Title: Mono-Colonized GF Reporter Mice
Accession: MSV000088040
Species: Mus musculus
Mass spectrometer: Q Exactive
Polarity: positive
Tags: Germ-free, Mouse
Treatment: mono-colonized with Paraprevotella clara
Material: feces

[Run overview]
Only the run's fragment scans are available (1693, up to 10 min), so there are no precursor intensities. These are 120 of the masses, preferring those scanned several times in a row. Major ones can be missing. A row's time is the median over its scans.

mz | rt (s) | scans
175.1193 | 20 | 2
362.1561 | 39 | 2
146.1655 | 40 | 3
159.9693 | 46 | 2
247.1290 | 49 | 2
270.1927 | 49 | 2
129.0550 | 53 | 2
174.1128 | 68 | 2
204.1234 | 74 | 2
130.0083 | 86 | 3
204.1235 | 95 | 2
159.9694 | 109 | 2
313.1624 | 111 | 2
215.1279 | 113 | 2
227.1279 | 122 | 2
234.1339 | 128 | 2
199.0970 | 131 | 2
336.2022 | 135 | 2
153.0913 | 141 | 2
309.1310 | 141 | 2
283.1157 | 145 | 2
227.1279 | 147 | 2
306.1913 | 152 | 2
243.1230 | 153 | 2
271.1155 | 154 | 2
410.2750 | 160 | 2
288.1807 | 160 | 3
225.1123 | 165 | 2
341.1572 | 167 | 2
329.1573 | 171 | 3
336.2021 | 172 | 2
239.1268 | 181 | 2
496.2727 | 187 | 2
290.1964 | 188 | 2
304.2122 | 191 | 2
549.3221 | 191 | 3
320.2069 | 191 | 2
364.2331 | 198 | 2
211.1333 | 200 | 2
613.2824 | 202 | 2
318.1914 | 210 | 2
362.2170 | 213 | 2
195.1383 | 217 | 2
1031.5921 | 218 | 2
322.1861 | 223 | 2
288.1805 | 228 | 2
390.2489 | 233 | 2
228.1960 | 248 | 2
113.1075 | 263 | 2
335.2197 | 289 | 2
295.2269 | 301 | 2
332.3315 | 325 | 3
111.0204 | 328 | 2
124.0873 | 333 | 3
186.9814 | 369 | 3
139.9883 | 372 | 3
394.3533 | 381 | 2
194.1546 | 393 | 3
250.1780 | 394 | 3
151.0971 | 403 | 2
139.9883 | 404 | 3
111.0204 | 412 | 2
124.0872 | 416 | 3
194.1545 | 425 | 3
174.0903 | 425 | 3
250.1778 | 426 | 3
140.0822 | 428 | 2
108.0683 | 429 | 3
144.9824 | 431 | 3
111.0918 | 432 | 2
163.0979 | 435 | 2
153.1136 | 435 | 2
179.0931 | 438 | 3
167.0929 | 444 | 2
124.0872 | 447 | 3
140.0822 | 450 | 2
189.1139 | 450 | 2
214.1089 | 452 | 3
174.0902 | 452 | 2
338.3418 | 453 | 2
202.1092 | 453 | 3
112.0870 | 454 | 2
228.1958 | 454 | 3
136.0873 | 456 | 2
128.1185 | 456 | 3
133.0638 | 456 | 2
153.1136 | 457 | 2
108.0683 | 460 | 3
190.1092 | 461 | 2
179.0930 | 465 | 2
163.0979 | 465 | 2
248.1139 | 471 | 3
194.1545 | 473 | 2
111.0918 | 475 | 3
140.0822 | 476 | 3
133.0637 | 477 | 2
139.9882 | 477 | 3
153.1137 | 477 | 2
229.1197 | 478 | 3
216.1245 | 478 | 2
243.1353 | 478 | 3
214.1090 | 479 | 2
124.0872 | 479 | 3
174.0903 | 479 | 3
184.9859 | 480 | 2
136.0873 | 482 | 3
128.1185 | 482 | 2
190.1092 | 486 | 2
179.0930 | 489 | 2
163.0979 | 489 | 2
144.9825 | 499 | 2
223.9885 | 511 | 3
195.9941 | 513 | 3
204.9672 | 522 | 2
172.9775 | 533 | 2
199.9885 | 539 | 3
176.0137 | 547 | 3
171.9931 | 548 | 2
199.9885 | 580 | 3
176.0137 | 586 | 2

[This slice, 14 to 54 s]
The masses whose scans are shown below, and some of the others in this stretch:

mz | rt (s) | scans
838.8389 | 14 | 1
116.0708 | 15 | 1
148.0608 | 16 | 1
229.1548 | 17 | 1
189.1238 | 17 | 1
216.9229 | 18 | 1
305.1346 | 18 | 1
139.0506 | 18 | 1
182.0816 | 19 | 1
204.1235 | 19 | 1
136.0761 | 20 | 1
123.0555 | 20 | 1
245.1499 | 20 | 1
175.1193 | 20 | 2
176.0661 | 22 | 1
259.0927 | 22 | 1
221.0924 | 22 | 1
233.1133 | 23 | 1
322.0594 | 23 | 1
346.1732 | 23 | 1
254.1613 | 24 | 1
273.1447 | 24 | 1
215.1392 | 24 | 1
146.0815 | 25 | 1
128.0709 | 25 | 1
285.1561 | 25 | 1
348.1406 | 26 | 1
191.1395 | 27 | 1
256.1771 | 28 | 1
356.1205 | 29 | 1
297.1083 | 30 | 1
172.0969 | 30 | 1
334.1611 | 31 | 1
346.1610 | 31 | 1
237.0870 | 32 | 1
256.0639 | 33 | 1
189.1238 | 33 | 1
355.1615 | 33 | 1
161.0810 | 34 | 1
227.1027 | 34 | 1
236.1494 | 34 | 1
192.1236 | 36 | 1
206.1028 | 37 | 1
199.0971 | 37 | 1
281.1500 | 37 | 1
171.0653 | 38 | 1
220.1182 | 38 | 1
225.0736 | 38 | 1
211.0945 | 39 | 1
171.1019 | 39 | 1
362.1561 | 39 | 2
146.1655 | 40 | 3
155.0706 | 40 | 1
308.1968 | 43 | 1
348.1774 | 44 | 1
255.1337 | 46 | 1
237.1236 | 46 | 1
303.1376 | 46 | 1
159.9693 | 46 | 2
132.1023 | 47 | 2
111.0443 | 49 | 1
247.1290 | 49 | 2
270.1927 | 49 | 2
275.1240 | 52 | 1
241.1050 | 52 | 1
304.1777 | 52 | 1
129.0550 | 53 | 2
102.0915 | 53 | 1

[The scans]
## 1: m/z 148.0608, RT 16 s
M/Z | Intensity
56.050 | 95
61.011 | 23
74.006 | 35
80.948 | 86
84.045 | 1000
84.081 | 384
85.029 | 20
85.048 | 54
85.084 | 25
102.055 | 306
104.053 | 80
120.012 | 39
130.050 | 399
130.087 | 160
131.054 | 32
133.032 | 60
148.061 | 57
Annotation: C5H9NO4, seen as [M+H]+; assigned to glutamic acid, NC(CCC(=O)O)C(=O)O. Likely class: Carboxylic acids and derivatives.
Chance of each structure for C5H9NO4 [M+H]+:
glutamic acid, NC(CCC(=O)O)C(=O)O 0.99
none of these 0.01
Assigned peaks:
m/z 56.050 C3H6N+
m/z 84.045 C4H6NO+
m/z 102.055 C4H8NO2+
m/z 130.050 C5H8NO3+
m/z 148.061 C5H10NO4+ precursor

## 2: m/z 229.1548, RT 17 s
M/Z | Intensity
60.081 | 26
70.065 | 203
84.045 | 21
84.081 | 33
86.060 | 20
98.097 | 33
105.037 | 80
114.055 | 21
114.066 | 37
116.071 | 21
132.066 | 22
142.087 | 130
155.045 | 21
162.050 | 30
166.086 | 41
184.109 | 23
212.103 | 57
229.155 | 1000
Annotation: The ion is C11H21N2O3+.
Chance of each structure for C11H20N2O3 [M]+:
Tmap, CC(C(=O)N1CCCC1C(=O)[O-])[N+](C)(C)C 0.10
none of these 0.90
Assigned peaks:
m/z 60.081 C3H10N+
m/z 70.065 C4H8N+
m/z 84.045 C4H6NO+
m/z 84.081 C5H10N+
m/z 86.060 C4H8NO+
m/z 98.097 C6H12N+
m/z 114.055 C5H8NO2+
m/z 116.071 C5H10NO2+
m/z 132.066 C5H10NO3+
m/z 142.087 C7H12NO2+
m/z 166.086 C9H12NO2+
m/z 229.155 C11H21N2O3+ precursor

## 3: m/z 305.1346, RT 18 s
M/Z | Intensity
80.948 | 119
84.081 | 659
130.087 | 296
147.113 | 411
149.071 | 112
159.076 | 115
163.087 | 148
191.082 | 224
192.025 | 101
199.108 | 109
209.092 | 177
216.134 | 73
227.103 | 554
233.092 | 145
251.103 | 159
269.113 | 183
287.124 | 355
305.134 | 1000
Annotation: Ion C12H21N2O7+, likely [M+H]+ of C12H20N2O7; structure open.
Chance of each structure for C12H20N2O7 [M+H]+:
CC(=O)NC(CCCCNC(CC(=O)O)C(=O)O)C(=O)O 0.11
none of these 0.89
Assigned peaks:
m/z 84.081 C5H10N+
m/z 130.087 C6H12NO2+
m/z 147.113 C6H15N2O2+
m/z 149.071 C8H9N2O+
m/z 159.076 C6H11N2O3+
m/z 163.087 C9H11N2O+
m/z 191.082 C10H11N2O2+
m/z 199.108 C9H15N2O3+
m/z 209.092 C10H13N2O3+
m/z 227.103 C10H15N2O4+
m/z 233.092 C12H13N2O3+
m/z 251.103 C12H15N2O4+
m/z 269.113 C12H17N2O5+
m/z 287.124 C12H19N2O6+
m/z 305.134 C12H21N2O7+ precursor

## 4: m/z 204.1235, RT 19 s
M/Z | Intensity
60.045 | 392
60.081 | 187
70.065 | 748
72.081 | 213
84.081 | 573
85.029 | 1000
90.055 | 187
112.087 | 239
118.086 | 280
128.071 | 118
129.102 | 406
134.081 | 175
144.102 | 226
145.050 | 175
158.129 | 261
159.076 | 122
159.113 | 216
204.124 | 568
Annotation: The ion is C9H18NO4+.
Assigned peaks:
m/z 60.045 C2H6NO+
m/z 60.081 C3H10N+
m/z 70.065 C4H8N+
m/z 72.081 C4H10N+
m/z 84.081 C5H10N+
m/z 85.029 C4H5O2+
m/z 90.055 C3H8NO2+
m/z 118.086 C5H12NO2+
m/z 128.071 C6H10NO2+
m/z 134.081 C5H12NO3+
m/z 144.102 C7H14NO2+
m/z 145.050 C6H9O4+
m/z 204.124 C9H18NO4+ precursor

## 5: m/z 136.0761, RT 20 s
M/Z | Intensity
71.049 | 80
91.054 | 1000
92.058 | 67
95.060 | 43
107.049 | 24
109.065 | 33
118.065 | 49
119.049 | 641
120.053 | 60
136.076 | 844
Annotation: The ion is C8H10NO+. Possibly formed in the source.
Assigned peaks:
m/z 71.049 C4H7O+
m/z 91.054 C7H7+
m/z 118.065 C8H8N+
m/z 119.049 C8H7O+
m/z 136.076 C8H10NO+ precursor

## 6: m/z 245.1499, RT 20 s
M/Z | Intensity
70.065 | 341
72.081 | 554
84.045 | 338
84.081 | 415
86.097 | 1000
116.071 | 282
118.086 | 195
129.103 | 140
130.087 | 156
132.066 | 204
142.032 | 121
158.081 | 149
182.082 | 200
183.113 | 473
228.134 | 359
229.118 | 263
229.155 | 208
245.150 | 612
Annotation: Ion C11H21N2O4+, likely [M+H]+ of C11H20N2O4; structure open. Likely class: Carboxylic acids and derivatives.
Chance of each structure for C11H20N2O4 [M+H]+:
CC(C)CC(N)C(=O)N1CC(O)CC1C(=O)O 0.06
isoleucyl-hydroxyproline, CCC(C)C(N)C(=O)N1CC(O)CC1C(=O)O 0.04
none of these 0.90
Assigned peaks:
m/z 70.065 C4H8N+
m/z 72.081 C4H10N+
m/z 84.045 C4H6NO+
m/z 84.081 C5H10N+
m/z 86.097 C5H12N+
m/z 116.071 C5H10NO2+
m/z 118.086 C5H12NO2+
m/z 129.103 C6H13N2O+
m/z 130.087 C6H12NO2+
m/z 132.066 C5H10NO3+
m/z 158.081 C7H12NO3+
m/z 182.082 C9H12NO3+
m/z 183.113 C9H15N2O2+
m/z 229.118 C10H17N2O4+
m/z 245.150 C11H21N2O4+ precursor

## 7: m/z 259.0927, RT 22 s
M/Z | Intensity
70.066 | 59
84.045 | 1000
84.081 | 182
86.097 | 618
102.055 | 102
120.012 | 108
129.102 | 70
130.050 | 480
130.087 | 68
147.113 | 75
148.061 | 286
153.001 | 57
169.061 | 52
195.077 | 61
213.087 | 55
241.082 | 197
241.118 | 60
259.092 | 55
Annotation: The ion is C10H15N2O6+. Likely class: Carboxylic acids and derivatives.
Chance of each structure:
PyroGlu-Glu, O=C(O)CCC(NC(=O)C1CCC(=O)N1)C(=O)O as [M+H]+ 0.16
Glu-glu, NC(CCC(=O)O)C(=O)NC(CCC(=O)O)C(=O)O as [M+H-H2O]+ 0.05
none of these 0.79
Assigned peaks:
m/z 70.066 C4H8N+
m/z 84.045 C4H6NO+
m/z 84.081 C5H10N+
m/z 86.097 C5H12N+
m/z 102.055 C4H8NO2+
m/z 129.102 C6H13N2O+
m/z 130.050 C5H8NO3+
m/z 130.087 C6H12NO2+
m/z 148.061 C5H10NO4+
m/z 169.061 C7H9N2O3+
m/z 195.077 C9H11N2O3+
m/z 213.087 C9H13N2O4+
m/z 241.082 C10H13N2O5+
m/z 259.092 C10H15N2O6+ precursor

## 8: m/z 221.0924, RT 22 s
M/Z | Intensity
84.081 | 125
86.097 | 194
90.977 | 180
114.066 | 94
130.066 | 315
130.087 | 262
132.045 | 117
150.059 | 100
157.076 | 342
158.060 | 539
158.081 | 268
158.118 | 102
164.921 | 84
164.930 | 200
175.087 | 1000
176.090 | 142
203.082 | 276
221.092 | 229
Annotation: Ion C11H13N2O3+, likely [M+H]+ of C11H12N2O3; structure open.
Chance of each structure for C11H12N2O3 [M+H]+:
Oxindolylalanine, NC(CC1C(=O)Nc2ccccc21)C(=O)O 0.38
2-amino-3-(3-hydroxyindol-3-yl)propanoic acid, NC(CC1(O)C=Nc2ccccc21)C(=O)O 0.06
O=CC1CC2(O)c3ccccc3NC2(O)N1 0.04
none of these 0.52
Assigned peaks:
m/z 84.081 C5H10N+
m/z 130.066 C9H8N+
m/z 132.045 C8H6NO+
m/z 157.076 C10H9N2+
m/z 158.060 C10H8NO+
m/z 175.087 C10H11N2O+
m/z 203.082 C11H11N2O2+
m/z 221.092 C11H13N2O3+ precursor

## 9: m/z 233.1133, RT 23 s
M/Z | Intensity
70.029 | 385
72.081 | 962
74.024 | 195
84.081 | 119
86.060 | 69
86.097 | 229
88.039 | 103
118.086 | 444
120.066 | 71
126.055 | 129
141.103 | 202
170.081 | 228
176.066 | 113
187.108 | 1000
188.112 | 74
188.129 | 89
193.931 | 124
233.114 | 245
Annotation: The ion is C9H17N2O5+.
Assigned peaks:
m/z 70.029 C3H4NO+
m/z 72.081 C4H10N+
m/z 74.024 C2H4NO2+
m/z 84.081 C5H10N+
m/z 86.060 C4H8NO+
m/z 86.097 C5H12N+
m/z 88.039 C3H6NO2+
m/z 118.086 C5H12NO2+
m/z 120.066 C4H10NO3+
m/z 126.055 C6H8NO2+
m/z 141.103 C7H13N2O+
m/z 170.081 C8H12NO3+
m/z 187.108 C8H15N2O3+
m/z 233.114 C9H17N2O5+ precursor

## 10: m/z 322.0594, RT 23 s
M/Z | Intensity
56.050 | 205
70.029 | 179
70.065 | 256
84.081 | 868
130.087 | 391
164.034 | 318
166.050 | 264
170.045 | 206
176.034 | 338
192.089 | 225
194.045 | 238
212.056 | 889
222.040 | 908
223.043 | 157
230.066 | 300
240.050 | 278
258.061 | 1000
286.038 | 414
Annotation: Formula only (level 4): C11H15NO8S, [M+H]+.
Assigned peaks:
m/z 56.050 C3H6N+
m/z 70.029 C3H4NO+
m/z 70.065 C4H8N+
m/z 84.081 C5H10N+
m/z 130.087 C6H12NO2+
m/z 164.034 C8H6NO3+
m/z 166.050 C8H8NO3+
m/z 170.045 C7H8NO4+
m/z 176.034 C9H6NO3+
m/z 194.045 C9H8NO4+
m/z 212.056 C9H10NO5+
m/z 222.040 C10H8NO5+
m/z 230.066 C9H12NO6+
m/z 240.050 C10H10NO6+
m/z 258.061 C10H12NO7+
m/z 286.038 C11H12NO6S+

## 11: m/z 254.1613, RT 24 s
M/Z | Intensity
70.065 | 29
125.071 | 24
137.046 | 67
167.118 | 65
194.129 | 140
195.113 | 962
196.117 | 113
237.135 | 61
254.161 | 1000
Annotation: The ion is C11H20N5O2+. Likely class: Carboxylic acids and derivatives.
Assigned peaks:
m/z 137.046 C5H5N4O+
m/z 167.118 C9H15N2O+
m/z 194.129 C10H16N3O+
m/z 195.113 C10H15N2O2+
m/z 237.135 C11H17N4O2+
m/z 254.161 C11H20N5O2+ precursor

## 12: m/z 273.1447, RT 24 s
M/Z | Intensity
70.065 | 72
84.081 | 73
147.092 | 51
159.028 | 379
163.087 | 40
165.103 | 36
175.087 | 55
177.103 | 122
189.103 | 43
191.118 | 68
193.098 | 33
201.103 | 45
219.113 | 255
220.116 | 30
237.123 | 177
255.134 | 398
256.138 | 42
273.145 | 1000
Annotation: Ion C12H21N2O5+, likely [M+H]+ of C12H20N2O5; structure open. Likely class: Diazines.
Chance of each structure for C12H20N2O5 [M+H]+:
4-[5-(3,4-dihydroxybutyl)pyrazin-2-yl]butane-1,2,3-triol, OCC(O)CCc1cnc(CC(O)C(O)CO)cn1 0.06
1-[6-(4-hydroxybutyl)pyrazin-2-yl]butane-1,2,3,4-tetrol, OCCCCc1cncc(C(O)C(O)C(O)CO)n1 0.05
none of these 0.89
Assigned peaks:
m/z 70.065 C4H8N+
m/z 84.081 C5H10N+
m/z 147.092 C9H11N2+
m/z 163.087 C9H11N2O+
m/z 165.103 C9H13N2O+
m/z 175.087 C10H11N2O+
m/z 177.103 C10H13N2O+
m/z 189.103 C11H13N2O+
m/z 191.118 C11H15N2O+
m/z 193.098 C10H13N2O2+
m/z 201.103 C12H13N2O+
m/z 219.113 C12H15N2O2+
m/z 237.123 C12H17N2O3+
m/z 255.134 C12H19N2O4+
m/z 273.145 C12H21N2O5+ precursor

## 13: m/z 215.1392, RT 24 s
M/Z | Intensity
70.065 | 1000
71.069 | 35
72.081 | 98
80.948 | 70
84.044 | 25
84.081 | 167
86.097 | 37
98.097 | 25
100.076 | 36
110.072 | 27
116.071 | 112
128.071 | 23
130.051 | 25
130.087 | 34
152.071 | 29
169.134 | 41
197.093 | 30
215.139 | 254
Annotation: Ion C10H19N2O3+, likely [M+H]+ of C10H18N2O3; structure open.
Chance of each structure for C10H18N2O3 [M+H]+:
H-Pro-Val-OH, CC(C)C(NC(=O)C1CCCN1)C(=O)O 0.16
none of these 0.84
Assigned peaks:
m/z 70.065 C4H8N+
m/z 72.081 C4H10N+
m/z 84.081 C5H10N+
m/z 116.071 C5H10NO2+
m/z 169.134 C9H17N2O+
m/z 215.139 C10H19N2O3+ precursor

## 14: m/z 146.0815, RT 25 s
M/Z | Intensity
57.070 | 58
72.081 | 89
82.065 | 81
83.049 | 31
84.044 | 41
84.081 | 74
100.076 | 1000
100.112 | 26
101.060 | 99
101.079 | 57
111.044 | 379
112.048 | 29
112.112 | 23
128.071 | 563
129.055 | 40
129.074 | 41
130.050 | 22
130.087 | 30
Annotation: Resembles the [M+H]+ spectrum of adipic acid (O=C(O)CCCCC(=O)O, m/z 147.0652); the precursor differs by +HN -O. 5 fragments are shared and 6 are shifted. That gives C6H11NO3 ([M+H]+). Probably O replaced by NH (such as acid to amide); the site is not known. Treat the relationship as a lead only.
Assigned peaks:
m/z 72.081 C4H10N+
m/z 82.065 C5H8N+
m/z 83.049 C5H7O+
m/z 84.044 C4H6NO+
m/z 100.076 C5H10NO+
m/z 101.060 C5H9O2+
m/z 111.044 C6H7O2+
m/z 128.071 C6H10NO2+
m/z 129.055 C6H9O3+

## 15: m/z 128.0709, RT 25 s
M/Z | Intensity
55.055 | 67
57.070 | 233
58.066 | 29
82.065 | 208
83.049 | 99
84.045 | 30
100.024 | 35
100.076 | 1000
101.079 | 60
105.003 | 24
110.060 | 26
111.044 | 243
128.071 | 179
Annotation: Comes out with scan 14, and the two masses fit one molecule, C6H11NO3, as [M+H]+ there and [M+H-H2O]+ here. That would make the ion C6H10NO2+.
Assigned peaks:
m/z 55.055 C4H7+
m/z 57.070 C4H9+
m/z 82.065 C5H8N+
m/z 83.049 C5H7O+
m/z 100.076 C5H10NO+
m/z 111.044 C6H7O2+
m/z 128.071 C6H10NO2+ precursor

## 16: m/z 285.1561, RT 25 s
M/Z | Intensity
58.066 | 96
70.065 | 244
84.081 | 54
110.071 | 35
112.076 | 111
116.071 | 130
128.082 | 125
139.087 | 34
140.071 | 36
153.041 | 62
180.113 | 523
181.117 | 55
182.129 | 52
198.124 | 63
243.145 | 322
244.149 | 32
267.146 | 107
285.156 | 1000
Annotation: Ion C12H21N4O4+, likely [M+H]+ of C12H20N4O4; structure open. Likely class: Carboxylic acids and derivatives.
Assigned peaks:
m/z 58.066 C3H8N+
m/z 70.065 C4H8N+
m/z 84.081 C5H10N+
m/z 110.071 C5H8N3+
m/z 112.076 C6H10NO+
m/z 116.071 C5H10NO2+
m/z 128.082 C5H10N3O+
m/z 139.087 C7H11N2O+
m/z 140.071 C7H10NO2+
m/z 153.041 C5H5N4O2+
m/z 180.113 C9H14N3O+
m/z 182.129 C9H16N3O+
m/z 198.124 C9H16N3O2+
m/z 243.145 C10H19N4O3+
m/z 267.146 C12H19N4O3+
m/z 285.156 C12H21N4O4+ precursor

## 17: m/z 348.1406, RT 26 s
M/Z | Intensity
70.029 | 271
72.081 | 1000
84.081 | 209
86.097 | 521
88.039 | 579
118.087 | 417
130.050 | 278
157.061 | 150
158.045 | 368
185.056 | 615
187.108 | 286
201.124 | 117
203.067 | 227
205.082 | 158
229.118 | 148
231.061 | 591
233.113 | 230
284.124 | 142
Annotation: Ion C13H22N3O8+, likely [M+H]+ of C13H21N3O8; structure open.
Chance of each structure for C13H21N3O8 [M+H]+:
Asp-Asp-Val, CC(C)C(NC(=O)C(CC(=O)O)NC(=O)C(N)CC(=O)O)C(=O)O 0.47
none of these 0.53
Assigned peaks:
m/z 70.029 C3H4NO+
m/z 72.081 C4H10N+
m/z 84.081 C5H10N+
m/z 86.097 C5H12N+
m/z 88.039 C3H6NO2+
m/z 118.087 C5H12NO2+
m/z 130.050 C5H8NO3+
m/z 157.061 C6H9N2O3+
m/z 158.045 C6H8NO4+
m/z 185.056 C7H9N2O4+
m/z 187.108 C8H15N2O3+
m/z 201.124 C9H17N2O3+
m/z 203.067 C7H11N2O5+
m/z 205.082 C7H13N2O5+
m/z 229.118 C10H17N2O4+
m/z 231.061 C8H11N2O6+
m/z 233.113 C9H17N2O5+
m/z 284.124 C12H18N3O5+

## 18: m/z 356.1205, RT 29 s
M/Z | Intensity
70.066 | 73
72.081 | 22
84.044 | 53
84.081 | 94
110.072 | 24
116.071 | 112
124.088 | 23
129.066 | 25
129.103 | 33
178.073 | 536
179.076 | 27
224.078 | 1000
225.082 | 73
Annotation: Ion C13H18N5O7+, likely [M+H]+ of C13H17N5O7; structure open. Likely class: Purine nucleosides.
Chance of each structure for C13H17N5O7 [M+H]+:
CC(Nc1nc(O)c2ncn(C3OC(CO)C(O)C3O)c2n1)C(=O)O 0.39
CC(C(=O)O)C12N=CN(C3OC(CO)C(O)C3O)C1=NC(=N)NC2=O 0.04
none of these 0.57
Assigned peaks:
m/z 70.066 C4H8N+
m/z 84.044 C4H6NO+
m/z 84.081 C5H10N+
m/z 116.071 C5H10NO2+
m/z 178.073 C7H8N5O+
m/z 224.078 C8H10N5O3+

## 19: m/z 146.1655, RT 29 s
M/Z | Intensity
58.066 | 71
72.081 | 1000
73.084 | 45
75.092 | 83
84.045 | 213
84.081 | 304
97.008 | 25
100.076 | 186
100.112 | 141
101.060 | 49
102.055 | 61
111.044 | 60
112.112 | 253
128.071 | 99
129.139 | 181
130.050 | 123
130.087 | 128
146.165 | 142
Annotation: C7H19N3, seen as [M+H]+; assigned to spermidine, NCCCCNCCCN. Likely class: Organonitrogen compounds.
Chance of each structure for C7H19N3 [M+H]+:
spermidine, NCCCCNCCCN 0.91
none of these 0.09
Assigned peaks:
m/z 58.066 C3H8N+
m/z 72.081 C4H10N+ (*CCCCN)
m/z 75.092 C3H11N2+
m/z 100.112 C6H14N+
m/z 129.139 C7H17N2+
m/z 146.165 C7H20N3+ precursor

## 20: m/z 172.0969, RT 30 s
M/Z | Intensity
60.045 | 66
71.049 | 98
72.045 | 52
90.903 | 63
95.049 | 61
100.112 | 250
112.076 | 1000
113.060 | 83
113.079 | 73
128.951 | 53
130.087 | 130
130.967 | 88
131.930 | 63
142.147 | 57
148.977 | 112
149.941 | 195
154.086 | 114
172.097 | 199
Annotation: The ion is C8H14NO3+.
Assigned peaks:
m/z 60.045 C2H6NO+
m/z 71.049 C4H7O+
m/z 72.045 C3H6NO+
m/z 95.049 C6H7O+
m/z 100.112 C6H14N+
m/z 112.076 C6H10NO+
m/z 113.060 C6H9O2+
m/z 130.087 C6H12NO2+
m/z 154.086 C8H12NO2+
m/z 172.097 C8H14NO3+ precursor

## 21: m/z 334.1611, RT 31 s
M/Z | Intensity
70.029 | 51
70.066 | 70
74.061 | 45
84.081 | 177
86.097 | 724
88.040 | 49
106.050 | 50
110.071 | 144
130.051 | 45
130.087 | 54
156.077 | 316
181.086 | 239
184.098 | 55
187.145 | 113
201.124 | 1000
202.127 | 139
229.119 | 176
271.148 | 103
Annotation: Ion C13H24N3O7+, likely [M+H]+ of C13H23N3O7; structure open.
Assigned peaks:
m/z 70.029 C3H4NO+
m/z 70.066 C4H8N+
m/z 74.061 C3H8NO+
m/z 84.081 C5H10N+
m/z 86.097 C5H12N+
m/z 88.040 C3H6NO2+
m/z 106.050 C3H8NO3+
m/z 110.071 C5H8N3+
m/z 130.051 C5H8NO3+
m/z 130.087 C6H12NO2+
m/z 156.077 C6H10N3O2+
m/z 181.086 C10H13O3+
m/z 184.098 C9H14NO3+
m/z 187.145 C9H19N2O2+
m/z 201.124 C9H17N2O3+
m/z 229.119 C10H17N2O4+

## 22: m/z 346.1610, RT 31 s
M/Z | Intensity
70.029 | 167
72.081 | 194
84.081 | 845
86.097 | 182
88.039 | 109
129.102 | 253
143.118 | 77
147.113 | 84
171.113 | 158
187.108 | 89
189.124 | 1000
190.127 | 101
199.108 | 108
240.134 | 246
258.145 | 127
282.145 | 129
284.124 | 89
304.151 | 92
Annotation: Ion C14H24N3O7+, likely [M+H]+ of C14H23N3O7; structure open.
Chance of each structure for C14H23N3O7 [M+H]+:
CC(=O)NCCCCC(NC(=O)C(CC(=O)O)NC(C)=O)C(=O)O (in silico) 0.15
none of these 0.85
Assigned peaks:
m/z 70.029 C3H4NO+
m/z 72.081 C4H10N+
m/z 84.081 C5H10N+
m/z 86.097 C5H12N+
m/z 88.039 C3H6NO2+
m/z 129.102 C6H13N2O+
m/z 143.118 C7H15N2O+
m/z 147.113 C6H15N2O2+
m/z 171.113 C8H15N2O2+
m/z 187.108 C8H15N2O3+
m/z 189.124 C8H17N2O3+
m/z 199.108 C9H15N2O3+
m/z 240.134 C11H18N3O3+
m/z 258.145 C11H20N3O4+
m/z 282.145 C13H20N3O4+
m/z 284.124 C12H18N3O5+
m/z 304.151 C12H22N3O6+

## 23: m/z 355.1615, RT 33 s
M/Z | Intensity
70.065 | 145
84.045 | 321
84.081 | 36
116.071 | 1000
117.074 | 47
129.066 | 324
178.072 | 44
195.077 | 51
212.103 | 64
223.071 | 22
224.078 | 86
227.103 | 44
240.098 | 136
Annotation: Ion C15H23N4O6+, likely [M+H]+ of C15H22N4O6; structure open.
Chance of each structure for C15H22N4O6 [M+H]+:
NC(=O)CCC(NC(=O)C1CCC(=O)N1)C(=O)N1CCCC1C(=O)O (in silico) 0.22
none of these 0.78
Assigned peaks:
m/z 70.065 C4H8N+
m/z 84.045 C4H6NO+
m/z 116.071 C5H10NO2+
m/z 129.066 C5H9N2O2+
m/z 195.077 C9H11N2O3+
m/z 212.103 C9H14N3O3+
m/z 227.103 C10H15N2O4+
m/z 240.098 C10H14N3O4+

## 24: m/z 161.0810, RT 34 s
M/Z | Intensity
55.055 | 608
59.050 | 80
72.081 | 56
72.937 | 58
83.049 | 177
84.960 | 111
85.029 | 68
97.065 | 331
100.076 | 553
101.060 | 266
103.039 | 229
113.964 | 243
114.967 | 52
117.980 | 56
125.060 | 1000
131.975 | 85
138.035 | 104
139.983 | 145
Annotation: Ion C7H13O4+, likely [M+H]+ of C7H12O4; structure open.
Assigned peaks:
m/z 55.055 C4H7+
m/z 59.050 C3H7O+
m/z 83.049 C5H7O+
m/z 85.029 C4H5O2+
m/z 97.065 C6H9O+
m/z 101.060 C5H9O2+
m/z 103.039 C4H7O3+
m/z 125.060 C7H9O2+

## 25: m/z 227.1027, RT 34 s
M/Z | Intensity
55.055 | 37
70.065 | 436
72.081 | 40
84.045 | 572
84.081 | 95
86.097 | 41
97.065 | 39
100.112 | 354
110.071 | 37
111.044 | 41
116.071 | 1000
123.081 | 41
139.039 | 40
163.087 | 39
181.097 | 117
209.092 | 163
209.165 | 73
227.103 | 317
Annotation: Ion C10H15N2O4+, likely [M+H]+ of C10H14N2O4; structure open.
Assigned peaks:
m/z 70.065 C4H8N+
m/z 72.081 C4H10N+
m/z 84.045 C4H6NO+
m/z 84.081 C5H10N+
m/z 86.097 C5H12N+
m/z 111.044 C6H7O2+
m/z 116.071 C5H10NO2+
m/z 123.081 C8H11O+
m/z 139.039 C7H7O3+
m/z 181.097 C9H13N2O2+
m/z 209.092 C10H13N2O3+
m/z 227.103 C10H15N2O4+ precursor

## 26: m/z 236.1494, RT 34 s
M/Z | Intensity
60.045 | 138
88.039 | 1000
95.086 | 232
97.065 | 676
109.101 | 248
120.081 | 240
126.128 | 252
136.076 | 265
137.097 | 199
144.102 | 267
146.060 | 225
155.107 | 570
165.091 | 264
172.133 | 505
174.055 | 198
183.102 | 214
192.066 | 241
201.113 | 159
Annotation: The ion is C10H22NO5+.
Assigned peaks:
m/z 95.086 C7H11+
m/z 97.065 C6H9O+
m/z 109.101 C8H13+
m/z 137.097 C9H13O+
m/z 155.107 C9H15O2+
m/z 165.091 C10H13O2+
m/z 172.133 C9H18NO2+
m/z 183.102 C10H15O3+
m/z 201.113 C10H17O4+

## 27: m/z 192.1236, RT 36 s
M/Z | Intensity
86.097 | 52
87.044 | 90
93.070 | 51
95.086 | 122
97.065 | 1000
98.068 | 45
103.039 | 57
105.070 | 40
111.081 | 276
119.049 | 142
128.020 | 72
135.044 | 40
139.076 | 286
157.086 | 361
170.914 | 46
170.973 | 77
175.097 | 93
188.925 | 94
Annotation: Ion C8H18NO4+, likely [M+NH4]+ of C8H14O4; structure open.
Assigned peaks:
m/z 87.044 C4H7O2+
m/z 93.070 C7H9+
m/z 95.086 C7H11+
m/z 97.065 C6H9O+
m/z 103.039 C4H7O3+
m/z 111.081 C7H11O+
m/z 139.076 C8H11O2+
m/z 157.086 C8H13O3+
m/z 175.097 C8H15O4+

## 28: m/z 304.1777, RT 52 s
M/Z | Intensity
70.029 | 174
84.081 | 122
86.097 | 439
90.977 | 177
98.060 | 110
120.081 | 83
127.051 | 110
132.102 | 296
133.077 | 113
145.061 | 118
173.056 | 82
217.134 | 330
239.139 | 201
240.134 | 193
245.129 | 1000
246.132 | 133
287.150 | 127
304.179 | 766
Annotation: Best ion formula, uncertain: C15H22N5O2+.
Chance of each structure for C15H21N5O2 [M+H]+:
N=C(N)NCCCC1NC(=O)C(Cc2ccccc2)NC1=O 0.41
none of these 0.59
Assigned peaks:
m/z 70.029 C3H4NO+
m/z 84.081 C5H10N+
m/z 86.097 C5H12N+
m/z 98.060 C5H8NO+
m/z 120.081 C8H10N+
m/z 127.051 C5H7N2O2+
m/z 132.102 C6H14NO2+
m/z 133.077 C8H9N2+
m/z 217.134 C13H17N2O+
m/z 239.139 C10H17N5O2+•
m/z 245.129 C14H17N2O2+
m/z 287.150 C15H19N4O2+
m/z 304.179 C15H22N5O2+ precursor

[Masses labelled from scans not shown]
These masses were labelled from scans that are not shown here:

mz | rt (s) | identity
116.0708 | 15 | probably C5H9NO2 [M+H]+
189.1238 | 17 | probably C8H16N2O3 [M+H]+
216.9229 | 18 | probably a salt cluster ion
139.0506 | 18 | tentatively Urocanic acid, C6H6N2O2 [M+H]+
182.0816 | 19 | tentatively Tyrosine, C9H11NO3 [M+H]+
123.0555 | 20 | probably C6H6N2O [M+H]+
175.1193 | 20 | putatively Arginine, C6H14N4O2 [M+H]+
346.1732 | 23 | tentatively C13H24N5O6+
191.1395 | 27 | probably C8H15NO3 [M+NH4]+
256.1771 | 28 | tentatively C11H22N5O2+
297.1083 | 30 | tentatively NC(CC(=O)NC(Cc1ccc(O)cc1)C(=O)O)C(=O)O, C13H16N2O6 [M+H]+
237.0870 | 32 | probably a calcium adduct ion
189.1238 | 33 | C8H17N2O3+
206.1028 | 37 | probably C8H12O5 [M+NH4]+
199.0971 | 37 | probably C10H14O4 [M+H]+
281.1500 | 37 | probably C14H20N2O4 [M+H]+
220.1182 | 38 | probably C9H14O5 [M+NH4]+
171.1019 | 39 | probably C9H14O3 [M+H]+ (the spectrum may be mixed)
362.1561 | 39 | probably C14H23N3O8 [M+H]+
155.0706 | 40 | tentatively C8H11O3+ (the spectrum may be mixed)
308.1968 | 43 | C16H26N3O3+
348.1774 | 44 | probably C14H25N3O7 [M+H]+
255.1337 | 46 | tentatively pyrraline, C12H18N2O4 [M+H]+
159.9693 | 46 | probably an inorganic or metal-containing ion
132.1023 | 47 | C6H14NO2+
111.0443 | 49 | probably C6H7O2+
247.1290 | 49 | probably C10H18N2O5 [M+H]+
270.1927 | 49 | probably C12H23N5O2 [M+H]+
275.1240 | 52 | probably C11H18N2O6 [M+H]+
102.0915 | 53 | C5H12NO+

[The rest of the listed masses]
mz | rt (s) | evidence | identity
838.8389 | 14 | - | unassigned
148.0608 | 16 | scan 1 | glutamic acid, C5H9NO4 [M+H]+
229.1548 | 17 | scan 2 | C11H21N2O3+
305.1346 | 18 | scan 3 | probably C12H20N2O7 [M+H]+
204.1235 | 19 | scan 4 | C9H18NO4+
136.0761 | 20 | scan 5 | C8H10NO+
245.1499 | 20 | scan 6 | probably C11H20N2O4 [M+H]+
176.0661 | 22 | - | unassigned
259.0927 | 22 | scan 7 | C10H15N2O6+
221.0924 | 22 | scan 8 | probably C11H12N2O3 [M+H]+
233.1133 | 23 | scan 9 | C9H17N2O5+
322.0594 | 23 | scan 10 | probably C11H15NO8S [M+H]+
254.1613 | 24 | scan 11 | C11H20N5O2+
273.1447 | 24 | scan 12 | probably C12H20N2O5 [M+H]+
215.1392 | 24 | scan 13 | probably C10H18N2O3 [M+H]+
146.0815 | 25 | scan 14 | probably C6H11NO3 [M+H]+
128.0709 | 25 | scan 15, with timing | probably [M+H-H2O]+ of the molecule that gives 146.0815 (C6H11NO3)
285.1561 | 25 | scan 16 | probably C12H20N4O4 [M+H]+
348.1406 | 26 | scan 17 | probably C13H21N3O8 [M+H]+
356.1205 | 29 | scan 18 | probably C13H17N5O7 [M+H]+
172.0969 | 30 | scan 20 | C8H14NO3+
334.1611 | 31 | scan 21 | probably C13H23N3O7 [M+H]+
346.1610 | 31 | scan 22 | probably C14H23N3O7 [M+H]+
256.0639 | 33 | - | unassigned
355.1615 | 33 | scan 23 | probably C15H22N4O6 [M+H]+
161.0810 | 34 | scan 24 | probably C7H12O4 [M+H]+
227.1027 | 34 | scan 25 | probably C10H14N2O4 [M+H]+
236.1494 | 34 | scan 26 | C10H22NO5+
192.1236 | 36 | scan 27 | probably C8H14O4 [M+NH4]+
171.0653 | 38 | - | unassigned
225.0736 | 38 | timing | probably [M+Na]+ of the molecule that gives 220.1182 (C9H14O5)
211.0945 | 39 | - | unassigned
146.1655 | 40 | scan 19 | spermidine, C7H19N3 [M+H]+
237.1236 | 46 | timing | probably [M+H-H2O]+ of the molecule that gives 255.1337 (tentatively pyrraline)
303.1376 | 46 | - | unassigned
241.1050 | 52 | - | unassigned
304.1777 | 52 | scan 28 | tentatively C15H22N5O2+
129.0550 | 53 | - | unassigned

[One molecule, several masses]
- At 25 s, 2 masses probably come from one molecule, C6H11NO3: 146.0815 [M+H]+ and 128.0709 [M+H-H2O]+.
- At 38 s, 2 masses probably come from one molecule, C9H14O5: 220.1182 [M+NH4]+ and 225.0736 [M+Na]+.
- At 46 s, 2 masses probably come from one molecule, tentatively pyrraline (C12H18N2O4): 255.1337 [M+H]+ and 237.1236 [M+H-H2O]+.